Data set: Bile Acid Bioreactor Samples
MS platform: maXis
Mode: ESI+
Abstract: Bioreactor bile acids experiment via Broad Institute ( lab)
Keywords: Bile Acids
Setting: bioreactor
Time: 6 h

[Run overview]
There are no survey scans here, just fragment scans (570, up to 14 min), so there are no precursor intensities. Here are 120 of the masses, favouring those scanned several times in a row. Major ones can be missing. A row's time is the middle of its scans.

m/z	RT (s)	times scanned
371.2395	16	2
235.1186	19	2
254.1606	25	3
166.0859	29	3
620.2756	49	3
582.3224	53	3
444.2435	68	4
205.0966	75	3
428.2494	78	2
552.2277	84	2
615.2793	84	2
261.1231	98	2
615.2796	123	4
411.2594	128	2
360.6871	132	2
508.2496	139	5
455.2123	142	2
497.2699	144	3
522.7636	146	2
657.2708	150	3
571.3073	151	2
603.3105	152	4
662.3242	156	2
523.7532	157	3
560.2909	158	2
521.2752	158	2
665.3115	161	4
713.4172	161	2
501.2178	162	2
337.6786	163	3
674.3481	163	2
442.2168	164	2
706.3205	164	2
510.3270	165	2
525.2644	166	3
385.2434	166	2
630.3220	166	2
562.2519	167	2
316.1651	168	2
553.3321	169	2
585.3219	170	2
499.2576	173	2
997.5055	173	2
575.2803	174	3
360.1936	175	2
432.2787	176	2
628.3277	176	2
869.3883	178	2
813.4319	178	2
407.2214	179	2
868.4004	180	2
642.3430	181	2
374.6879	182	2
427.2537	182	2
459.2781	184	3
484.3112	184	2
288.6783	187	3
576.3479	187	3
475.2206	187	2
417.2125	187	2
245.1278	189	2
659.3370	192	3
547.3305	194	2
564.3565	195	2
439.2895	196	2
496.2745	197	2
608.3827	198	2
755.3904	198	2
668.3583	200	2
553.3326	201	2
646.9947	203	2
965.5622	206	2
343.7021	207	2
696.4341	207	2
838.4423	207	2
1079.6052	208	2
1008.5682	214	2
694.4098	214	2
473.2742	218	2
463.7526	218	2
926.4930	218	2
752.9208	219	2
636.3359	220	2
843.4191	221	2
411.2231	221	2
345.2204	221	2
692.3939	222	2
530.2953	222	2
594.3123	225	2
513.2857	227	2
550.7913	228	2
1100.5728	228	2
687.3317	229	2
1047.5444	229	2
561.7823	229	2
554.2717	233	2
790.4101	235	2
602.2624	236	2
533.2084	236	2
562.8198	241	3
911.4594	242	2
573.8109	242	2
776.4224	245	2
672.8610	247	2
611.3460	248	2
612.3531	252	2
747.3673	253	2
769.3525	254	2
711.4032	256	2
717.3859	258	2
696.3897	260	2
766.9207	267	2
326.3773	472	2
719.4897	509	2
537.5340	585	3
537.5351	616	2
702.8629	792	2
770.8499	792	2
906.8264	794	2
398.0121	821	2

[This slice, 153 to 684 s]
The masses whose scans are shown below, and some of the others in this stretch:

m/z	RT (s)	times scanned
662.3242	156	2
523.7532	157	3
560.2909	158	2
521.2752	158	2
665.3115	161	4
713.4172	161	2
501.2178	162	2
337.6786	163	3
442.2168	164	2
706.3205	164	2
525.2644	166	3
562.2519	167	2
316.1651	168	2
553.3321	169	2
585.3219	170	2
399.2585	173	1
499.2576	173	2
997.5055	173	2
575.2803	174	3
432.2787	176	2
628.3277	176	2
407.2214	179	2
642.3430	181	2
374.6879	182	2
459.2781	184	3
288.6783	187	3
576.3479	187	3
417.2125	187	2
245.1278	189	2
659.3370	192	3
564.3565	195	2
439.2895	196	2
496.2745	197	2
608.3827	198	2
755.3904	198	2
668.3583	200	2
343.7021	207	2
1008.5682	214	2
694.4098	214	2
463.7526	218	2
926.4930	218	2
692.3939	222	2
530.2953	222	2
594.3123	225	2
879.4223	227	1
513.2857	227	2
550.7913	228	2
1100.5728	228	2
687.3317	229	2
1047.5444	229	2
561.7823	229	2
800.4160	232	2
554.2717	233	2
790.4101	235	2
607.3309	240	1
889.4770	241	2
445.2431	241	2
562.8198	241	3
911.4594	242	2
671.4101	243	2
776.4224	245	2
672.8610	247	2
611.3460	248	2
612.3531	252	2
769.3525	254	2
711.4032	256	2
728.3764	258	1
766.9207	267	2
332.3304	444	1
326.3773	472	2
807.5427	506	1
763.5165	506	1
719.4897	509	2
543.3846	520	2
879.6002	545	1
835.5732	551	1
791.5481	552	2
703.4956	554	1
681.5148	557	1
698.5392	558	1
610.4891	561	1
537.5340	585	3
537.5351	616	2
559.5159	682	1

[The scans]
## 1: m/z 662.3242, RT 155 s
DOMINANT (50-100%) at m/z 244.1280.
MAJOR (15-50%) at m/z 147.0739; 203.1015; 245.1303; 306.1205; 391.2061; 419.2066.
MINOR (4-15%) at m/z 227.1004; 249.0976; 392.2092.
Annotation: Ion C29H44N9O9+, likely [M+H]+ of C29H43N9O9; structure open.
Chance of each structure for C29H43N9O9 [M+H]+:
- 0.12 CC(C)CC(NC(=O)CNC(=O)C(Cc1cnc[nH]1)NC(=O)C1CCC(=O)N1)C(=O)N1CCCC1C(=O)NC(CCC(N)=O)C(=O)O (in silico)
- 0.09 CCC(C)C(NC(=O)CNC(=O)C(Cc1cnc[nH]1)NC(=O)C1CCC(=O)N1)C(=O)N1CCCC1C(=O)NC(CCC(N)=O)C(=O)O (in silico)
- 0.79 other

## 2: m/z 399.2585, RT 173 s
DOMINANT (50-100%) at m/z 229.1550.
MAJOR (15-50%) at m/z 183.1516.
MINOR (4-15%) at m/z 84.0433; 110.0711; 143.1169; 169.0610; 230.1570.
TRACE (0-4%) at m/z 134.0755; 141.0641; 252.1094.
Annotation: Ion C19H35N4O5+, likely [M+H]+ of C19H34N4O5; structure open.
Annotated peaks:
- 84.0433 C4H6NO+
- 110.0711 C5H8N3+
- 143.1169 C7H15N2O+
- 169.0610 C7H9N2O3+
- 229.1550 C11H21N2O3+
Chance of each structure for C19H34N4O5 [M+H]+:
- 0.18 CCC(C)C(NC(=O)C1CCCN1C(=O)C(NC(=O)C(C)N)C(C)C)C(=O)O
- 0.82 other

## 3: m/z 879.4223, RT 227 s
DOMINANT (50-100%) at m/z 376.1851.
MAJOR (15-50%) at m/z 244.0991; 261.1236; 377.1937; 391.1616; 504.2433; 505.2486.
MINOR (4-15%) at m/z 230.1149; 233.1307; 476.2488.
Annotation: Ion C43H59N8O12+, likely [M+H]+ of C43H58N8O12; structure open.

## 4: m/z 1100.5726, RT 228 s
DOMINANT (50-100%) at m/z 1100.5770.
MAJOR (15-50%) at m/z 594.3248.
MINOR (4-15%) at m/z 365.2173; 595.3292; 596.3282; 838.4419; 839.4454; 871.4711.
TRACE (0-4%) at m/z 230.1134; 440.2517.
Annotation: The ion is C55H78N11O13+.

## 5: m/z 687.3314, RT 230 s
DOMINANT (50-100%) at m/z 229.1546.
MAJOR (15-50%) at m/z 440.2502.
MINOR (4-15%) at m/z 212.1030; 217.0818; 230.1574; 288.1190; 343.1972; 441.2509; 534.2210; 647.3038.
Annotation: No annotation.

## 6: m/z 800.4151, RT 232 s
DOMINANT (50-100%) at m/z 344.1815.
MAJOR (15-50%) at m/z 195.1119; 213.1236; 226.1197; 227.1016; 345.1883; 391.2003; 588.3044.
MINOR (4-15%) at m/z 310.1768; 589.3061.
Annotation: Ion C39H58N7O11+, likely [M+H]+ of C39H57N7O11; structure open. Class: Carboxylic acids and derivatives.
Annotated peaks:
- 195.1119 C10H15N2O2+
- 213.1236 C10H17N2O3+
- 226.1197 C10H16N3O3+

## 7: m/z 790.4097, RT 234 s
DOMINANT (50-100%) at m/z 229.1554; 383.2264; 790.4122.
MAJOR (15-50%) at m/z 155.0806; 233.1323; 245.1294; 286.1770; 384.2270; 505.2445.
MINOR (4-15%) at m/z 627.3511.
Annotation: [M+H]+ of C41H55N7O9; a weak lead is CCC(C)C(NC(=O)C1CCCN1C(=O)CNC(=O)C1CCCN1C(=O)C(Cc1ccccc1)NC(=O)C1CCCN1C(=O)C(N)Cc1ccc(O)cc1)C(=O)O or something close to it.
Annotated peaks:
- 155.0806 C7H11N2O2+
- 229.1554 C11H21N2O3+
- 233.1323 C18H17+
- 790.4122 C41H56N7O9+ precursor

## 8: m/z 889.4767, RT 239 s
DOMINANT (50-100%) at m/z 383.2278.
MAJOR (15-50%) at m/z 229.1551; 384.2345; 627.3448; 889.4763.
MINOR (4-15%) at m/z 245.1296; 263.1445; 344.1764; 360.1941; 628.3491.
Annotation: [M+H]+ of C46H64N8O10; a weak lead is CCC(C)C(NC(=O)C1CCCN1C(=O)CNC(=O)C1CCCN1C(=O)C(Cc1ccccc1)NC(=O)C1CCCN1C(=O)C(Cc1ccc(O)cc1)NC(=O)C(N)C(C)C)C(=O)O or something close to it.
Annotated peaks:
- 229.1551 C11H21N2O3+
- 889.4763 C46H65N8O10+ precursor
Chance of each structure for C46H64N8O10 [M+H]+:
- 0.38 CCC(C)C(NC(=O)C1CCCN1C(=O)CNC(=O)C1CCCN1C(=O)C(Cc1ccccc1)NC(=O)C1CCCN1C(=O)C(Cc1ccc(O)cc1)NC(=O)C(N)C(C)C)C(=O)O
- 0.62 other

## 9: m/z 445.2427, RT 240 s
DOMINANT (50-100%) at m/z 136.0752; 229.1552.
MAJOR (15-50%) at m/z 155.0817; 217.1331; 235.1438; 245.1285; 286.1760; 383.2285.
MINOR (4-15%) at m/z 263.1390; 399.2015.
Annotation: Losses from the precursor: C2H6O to 399.2015.

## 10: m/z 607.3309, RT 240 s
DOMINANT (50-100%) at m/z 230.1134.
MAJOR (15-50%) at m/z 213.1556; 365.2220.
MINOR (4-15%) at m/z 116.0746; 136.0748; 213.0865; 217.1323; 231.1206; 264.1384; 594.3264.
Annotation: Ion C35H40FN8O+; neutral C35H39FN8O, RDBE 20; structure open.
Annotated peaks:
- 213.0865 C10H9N6+
- 231.1206 C15H16FO+

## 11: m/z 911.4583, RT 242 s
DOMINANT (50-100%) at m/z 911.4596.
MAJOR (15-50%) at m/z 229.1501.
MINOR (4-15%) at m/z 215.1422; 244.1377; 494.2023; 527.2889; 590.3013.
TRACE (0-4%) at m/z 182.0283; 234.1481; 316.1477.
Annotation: Comes out with scan 8, and the two masses fit one molecule, C46H64N8O10, as [M+H]+ there and [M+Na]+ here. [M+Na]+ of C46H64N8O10; a weak lead is CCC(C)C(NC(=O)C1CCCN1C(=O)CNC(=O)C1CCCN1C(=O)C(Cc1ccccc1)NC(=O)C1CCCN1C(=O)C(Cc1ccc(O)cc1)NC(=O)C(N)C(C)C)C(=O)O or something close to it. This ion alone may not settle the call.

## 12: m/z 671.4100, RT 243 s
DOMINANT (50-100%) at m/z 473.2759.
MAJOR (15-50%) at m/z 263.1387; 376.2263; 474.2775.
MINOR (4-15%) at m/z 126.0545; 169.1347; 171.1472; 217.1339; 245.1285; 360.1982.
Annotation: [M+H]+ of C35H54N6O7; a weak lead is CC(C)CC(NC(=O)C(Cc1ccccc1)NC(=O)C1CCCN1C(=O)C1CCCN1C(=O)C(NC(=O)C(N)C(C)C)C(C)C)C(=O)O or something close to it. Class: Polypeptides.
Annotated peaks:
- 126.0545 C6H8NO2+
- 169.1347 C9H17N2O+
- 217.1339 C13H17N2O+
- 245.1285 C14H17N2O2+
- 263.1387 C14H19N2O3+

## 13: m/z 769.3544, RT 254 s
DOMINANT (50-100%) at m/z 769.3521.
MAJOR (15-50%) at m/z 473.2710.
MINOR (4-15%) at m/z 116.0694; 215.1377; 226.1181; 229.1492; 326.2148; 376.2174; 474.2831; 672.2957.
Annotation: Ion C39H50N6NaO9+, likely [M+Na]+ of C39H50N6O9; structure open. This ion alone may not settle the call.
Annotated peaks:
- 116.0694 C5H10NO2+
- 769.3521 C39H50N6NaO9+ precursor

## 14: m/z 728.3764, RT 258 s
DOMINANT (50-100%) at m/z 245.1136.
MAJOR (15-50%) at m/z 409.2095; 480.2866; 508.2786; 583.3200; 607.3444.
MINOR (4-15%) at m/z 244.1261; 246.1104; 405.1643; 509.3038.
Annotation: Candidate ion formulas, none certain: C36H59NO12P+ 0.28.

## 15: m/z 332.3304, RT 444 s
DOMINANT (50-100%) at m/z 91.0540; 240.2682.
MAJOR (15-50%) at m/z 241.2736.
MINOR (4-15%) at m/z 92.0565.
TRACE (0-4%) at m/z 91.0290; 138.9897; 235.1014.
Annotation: [M]+ of C23H42N: Benzyl-dimethyl-tetradecylammonium, CCCCCCCCCCCCCC[N+](C)(C)Cc1ccccc1, or an isomer much like it. Class: Benzene and substituted derivatives.
Annotated peaks:
- 91.0540 C7H7+
- 240.2682 C16H34N+ (loss of C7H8)

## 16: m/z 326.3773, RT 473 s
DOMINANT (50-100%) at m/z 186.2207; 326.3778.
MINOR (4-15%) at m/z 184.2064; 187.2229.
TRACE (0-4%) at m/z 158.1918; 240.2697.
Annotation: [M]+ of C22H48N: Didecyl-dimethylammonium, CCCCCCCCCC[N+](C)(C)CCCCCCCCCC, or an isomer much like it.
Annotated peaks:
- 184.2064 C12H26N+
- 186.2207 C12H28N+
- 326.3778 C22H48N+ precursor

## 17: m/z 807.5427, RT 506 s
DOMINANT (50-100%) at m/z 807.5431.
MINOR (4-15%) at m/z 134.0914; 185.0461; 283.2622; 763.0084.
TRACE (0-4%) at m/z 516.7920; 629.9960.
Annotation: Tentative composition C40H80NaO14+. This ion alone may not settle the call.

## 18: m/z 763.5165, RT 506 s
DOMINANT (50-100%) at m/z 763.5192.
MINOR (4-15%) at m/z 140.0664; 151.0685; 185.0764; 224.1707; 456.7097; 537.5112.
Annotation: Tentative composition C38H76NaO13+. This scan alone may not settle the call.

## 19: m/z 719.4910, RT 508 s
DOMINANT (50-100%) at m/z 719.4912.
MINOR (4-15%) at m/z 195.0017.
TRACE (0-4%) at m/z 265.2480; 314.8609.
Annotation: Tentative composition C36H72NaO12+. This scan alone may not settle the call.

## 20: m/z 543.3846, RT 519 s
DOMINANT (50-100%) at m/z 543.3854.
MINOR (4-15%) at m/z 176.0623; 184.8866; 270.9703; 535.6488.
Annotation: The ion is C28H56NaO8+. This ion alone may not settle the call.

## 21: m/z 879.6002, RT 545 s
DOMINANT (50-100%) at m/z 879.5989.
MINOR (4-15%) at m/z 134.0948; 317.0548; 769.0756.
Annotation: Tentative composition C44H88NaO15+. This ion alone may not settle the call.

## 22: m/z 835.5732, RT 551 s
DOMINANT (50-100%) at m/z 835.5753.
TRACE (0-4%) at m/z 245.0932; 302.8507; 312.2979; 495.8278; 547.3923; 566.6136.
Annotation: The ion is C42H84NaO14+. This ion alone may not settle the call.

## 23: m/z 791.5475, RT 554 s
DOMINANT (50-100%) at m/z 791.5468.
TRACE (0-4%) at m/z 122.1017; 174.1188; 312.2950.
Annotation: The ion is C40H80NaO13+. This ion alone may not settle the call.

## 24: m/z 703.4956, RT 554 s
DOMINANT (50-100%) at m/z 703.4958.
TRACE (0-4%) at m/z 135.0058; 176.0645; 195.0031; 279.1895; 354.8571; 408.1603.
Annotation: [M+Na]+ of C36H72O11; a weak lead is CCCCCCCCCCCCCCCCCC(=O)OCCOCCOCCOCCOCCOCCOCCOCCOCCO or something close to it. This scan alone may not settle the call.

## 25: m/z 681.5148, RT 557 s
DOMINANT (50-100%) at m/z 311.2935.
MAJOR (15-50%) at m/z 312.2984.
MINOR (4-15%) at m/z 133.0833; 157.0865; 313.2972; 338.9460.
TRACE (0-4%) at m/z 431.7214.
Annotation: Appears at about the same time as scan 24, and the two masses fit one molecule, C36H72O11, as [M+Na]+ there and [M+H]+ here. [M+H]+ of C36H72O11; a weak lead is CCCCCCCCCCCCCCCCCC(=O)OCCOCCOCCOCCOCCOCCOCCOCCOCCO or something close to it.
Annotated peaks:
- 157.0865 C8H13O3+
- 311.2935 C20H39O2+

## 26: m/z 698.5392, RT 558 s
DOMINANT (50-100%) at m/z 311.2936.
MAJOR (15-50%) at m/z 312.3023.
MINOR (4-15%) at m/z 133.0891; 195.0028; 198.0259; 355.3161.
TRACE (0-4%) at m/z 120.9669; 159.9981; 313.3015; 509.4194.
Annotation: Elutes with scan 24, and together they fit one molecule, C36H72O11, as [M+Na]+ there and [M+NH4]+ here. [M+NH4]+ of C36H72O11; a weak lead is CCCCCCCCCCCCCCCCCC(=O)OCCOCCOCCOCCOCCOCCOCCOCCOCCO or something close to it.
Annotated peaks:
- 198.0259 C4H8NO8+
- 311.2936 C20H39O2+

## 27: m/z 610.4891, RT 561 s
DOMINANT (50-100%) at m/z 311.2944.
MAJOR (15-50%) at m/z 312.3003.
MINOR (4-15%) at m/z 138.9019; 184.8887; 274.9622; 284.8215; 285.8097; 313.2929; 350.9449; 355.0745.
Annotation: [M+NH4]+ of C32H64O9; a weak lead is CCCCCCCCCCCCCCCCCC(=O)OCCOCCOCCOCCOCCOCCOCCO or something close to it. This scan alone may not settle the call.
Annotated peaks:
- 311.2944 C20H39O2+

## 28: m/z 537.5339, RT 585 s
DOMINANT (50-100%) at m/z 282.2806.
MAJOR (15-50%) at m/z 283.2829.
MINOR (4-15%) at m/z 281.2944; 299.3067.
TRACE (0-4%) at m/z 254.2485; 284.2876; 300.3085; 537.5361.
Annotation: [M+H]+ of C34H68N2O2; a weak lead is N-[2-(hexadecanoylamino)ethyl]hexadecanamide, CCCCCCCCCCCCCCCC(=O)NCCNC(=O)CCCCCCCCCCCCCCC or something close to it. Class: Fatty Acyls.
Annotated peaks:
- 281.2944 C18H37N2+
- 282.2806 C18H36NO+
- 299.3067 C18H39N2O+
- 537.5361 C34H69N2O2+ precursor

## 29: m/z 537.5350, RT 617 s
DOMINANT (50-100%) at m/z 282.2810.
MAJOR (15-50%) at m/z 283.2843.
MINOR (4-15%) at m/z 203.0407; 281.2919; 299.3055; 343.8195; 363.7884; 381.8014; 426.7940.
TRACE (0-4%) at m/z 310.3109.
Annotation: [M+H]+ of C34H68N2O2; a weak lead is N-[2-(hexadecanoylamino)ethyl]hexadecanamide, CCCCCCCCCCCCCCCC(=O)NCCNC(=O)CCCCCCCCCCCCCCC or something close to it.
Annotated peaks:
- 281.2919 C18H37N2+
- 282.2810 C18H36NO+
- 299.3055 C18H39N2O+

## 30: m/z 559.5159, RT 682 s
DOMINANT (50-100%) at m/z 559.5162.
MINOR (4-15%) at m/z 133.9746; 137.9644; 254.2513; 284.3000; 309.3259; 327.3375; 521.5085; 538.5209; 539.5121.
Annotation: Tentative composition C34H68N2NaO2+. This ion alone may not settle the call.

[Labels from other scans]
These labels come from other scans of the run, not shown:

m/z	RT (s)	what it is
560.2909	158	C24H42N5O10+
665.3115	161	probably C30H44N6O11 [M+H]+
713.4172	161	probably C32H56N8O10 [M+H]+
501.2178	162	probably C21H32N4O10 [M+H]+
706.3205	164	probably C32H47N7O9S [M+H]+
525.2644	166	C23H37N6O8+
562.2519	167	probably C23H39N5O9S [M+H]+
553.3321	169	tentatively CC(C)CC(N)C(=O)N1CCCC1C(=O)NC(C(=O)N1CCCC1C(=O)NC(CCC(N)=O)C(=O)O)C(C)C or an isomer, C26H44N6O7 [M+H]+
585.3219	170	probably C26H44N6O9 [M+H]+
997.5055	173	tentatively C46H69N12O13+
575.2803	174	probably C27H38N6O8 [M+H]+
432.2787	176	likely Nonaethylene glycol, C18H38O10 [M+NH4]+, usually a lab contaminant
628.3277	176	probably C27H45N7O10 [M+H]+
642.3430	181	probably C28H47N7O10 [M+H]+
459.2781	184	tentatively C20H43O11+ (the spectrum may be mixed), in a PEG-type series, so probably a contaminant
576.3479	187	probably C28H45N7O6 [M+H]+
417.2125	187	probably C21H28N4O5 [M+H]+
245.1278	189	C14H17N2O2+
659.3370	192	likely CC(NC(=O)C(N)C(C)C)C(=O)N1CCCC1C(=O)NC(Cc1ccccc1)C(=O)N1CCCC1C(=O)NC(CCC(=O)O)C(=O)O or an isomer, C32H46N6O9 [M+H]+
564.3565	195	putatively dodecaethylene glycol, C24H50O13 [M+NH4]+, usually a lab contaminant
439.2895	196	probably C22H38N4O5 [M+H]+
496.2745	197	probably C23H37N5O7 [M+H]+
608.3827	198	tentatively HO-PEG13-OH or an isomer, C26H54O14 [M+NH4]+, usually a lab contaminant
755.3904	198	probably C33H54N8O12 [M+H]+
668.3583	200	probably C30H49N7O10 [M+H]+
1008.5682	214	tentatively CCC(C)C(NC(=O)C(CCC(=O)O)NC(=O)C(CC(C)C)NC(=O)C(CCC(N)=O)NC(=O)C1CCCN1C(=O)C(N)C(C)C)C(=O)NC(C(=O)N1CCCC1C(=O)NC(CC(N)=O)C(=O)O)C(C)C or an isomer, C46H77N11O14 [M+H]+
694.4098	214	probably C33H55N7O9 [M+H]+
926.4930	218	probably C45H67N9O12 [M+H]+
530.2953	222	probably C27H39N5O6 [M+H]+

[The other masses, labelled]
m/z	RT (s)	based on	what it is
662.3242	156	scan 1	probably C29H43N9O9 [M+H]+
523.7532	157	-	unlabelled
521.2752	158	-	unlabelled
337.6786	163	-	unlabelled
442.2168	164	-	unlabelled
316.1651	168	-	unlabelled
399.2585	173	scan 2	probably C19H34N4O5 [M+H]+
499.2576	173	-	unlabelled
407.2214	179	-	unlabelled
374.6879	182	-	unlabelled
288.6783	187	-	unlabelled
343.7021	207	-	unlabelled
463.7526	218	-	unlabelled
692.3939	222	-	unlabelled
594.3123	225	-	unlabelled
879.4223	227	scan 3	probably C43H58N8O12 [M+H]+
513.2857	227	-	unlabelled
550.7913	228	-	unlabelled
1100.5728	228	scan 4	probably C55H78N11O13+
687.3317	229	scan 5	unlabelled
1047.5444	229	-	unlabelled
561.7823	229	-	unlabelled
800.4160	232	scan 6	probably C39H57N7O11 [M+H]+
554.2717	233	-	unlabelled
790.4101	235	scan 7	tentatively CCC(C)C(NC(=O)C1CCCN1C(=O)CNC(=O)C1CCCN1C(=O)C(Cc1ccccc1)NC(=O)C1CCCN1C(=O)C(N)Cc1ccc(O)cc1)C(=O)O or an isomer, C41H55N7O9 [M+H]+
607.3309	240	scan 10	C35H40FN8O+
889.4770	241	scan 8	tentatively CCC(C)C(NC(=O)C1CCCN1C(=O)CNC(=O)C1CCCN1C(=O)C(Cc1ccccc1)NC(=O)C1CCCN1C(=O)C(Cc1ccc(O)cc1)NC(=O)C(N)C(C)C)C(=O)O or an isomer, C46H64N8O10 [M+H]+
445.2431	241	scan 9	unlabelled
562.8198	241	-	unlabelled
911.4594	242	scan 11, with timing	probably [M+Na]+ of the molecule that gives 889.4770 (C46H64N8O10)
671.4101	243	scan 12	tentatively CC(C)CC(NC(=O)C(Cc1ccccc1)NC(=O)C1CCCN1C(=O)C1CCCN1C(=O)C(NC(=O)C(N)C(C)C)C(C)C)C(=O)O or an isomer, C35H54N6O7 [M+H]+
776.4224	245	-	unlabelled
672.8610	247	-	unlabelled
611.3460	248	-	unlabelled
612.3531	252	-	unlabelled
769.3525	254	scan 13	probably C39H50N6O9 [M+Na]+
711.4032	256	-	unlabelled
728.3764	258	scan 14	unlabelled
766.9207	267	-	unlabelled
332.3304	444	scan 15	Benzyl-dimethyl-tetradecylammonium or an isomer, C23H42N [M]+, usually a lab contaminant
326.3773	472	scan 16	Didecyl-dimethylammonium or an isomer, C22H48N [M]+, usually a lab contaminant
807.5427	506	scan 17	tentatively C40H80NaO14+
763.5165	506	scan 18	tentatively C38H76NaO13+
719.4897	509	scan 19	tentatively C36H72NaO12+
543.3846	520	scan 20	probably C28H56NaO8+
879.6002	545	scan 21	tentatively C44H88NaO15+
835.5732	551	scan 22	probably C42H84NaO14+
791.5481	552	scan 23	probably C40H80NaO13+
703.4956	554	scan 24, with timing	probably [M+Na]+ of the molecule that gives 681.5148 (C36H72O11), usually a lab contaminant
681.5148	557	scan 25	tentatively CCCCCCCCCCCCCCCCCC(=O)OCCOCCOCCOCCOCCOCCOCCOCCOCCO or an isomer, C36H72O11 [M+H]+, usually a lab contaminant
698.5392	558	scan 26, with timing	probably [M+NH4]+ of the molecule that gives 681.5148 (C36H72O11), usually a lab contaminant
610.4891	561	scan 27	tentatively CCCCCCCCCCCCCCCCCC(=O)OCCOCCOCCOCCOCCOCCOCCO or an isomer, C32H64O9 [M+NH4]+, usually a lab contaminant
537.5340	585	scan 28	tentatively N-[2-(hexadecanoylamino)ethyl]hexadecanamide or an isomer, C34H68N2O2 [M+H]+, usually a lab contaminant
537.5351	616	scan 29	tentatively N-[2-(hexadecanoylamino)ethyl]hexadecanamide or an isomer, C34H68N2O2 [M+H]+, usually a lab contaminant
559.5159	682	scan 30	tentatively C34H68N2NaO2+

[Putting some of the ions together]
- At 241 s, 2 masses probably come from one molecule, tentatively CCC(C)C(NC(=O)C1CCCN1C(=O)CNC(=O)C1CCCN1C(=O)C(Cc1ccccc1)NC(=O)C1CCCN1C(=O)C(Cc1ccc(O)cc1)NC(=O)C(N)C(C)C)C(=O)O or an isomer (C46H64N8O10): 889.4770 [M+H]+ and 911.4594 [M+Na]+.
- At 557 s, 3 masses probably come from one molecule, tentatively CCCCCCCCCCCCCCCCCC(=O)OCCOCCOCCOCCOCCOCCOCCOCCOCCO or an isomer (C36H72O11), usually a lab contaminant: 681.5148 [M+H]+, 703.4956 [M+Na]+ and 698.5392 [M+NH4]+.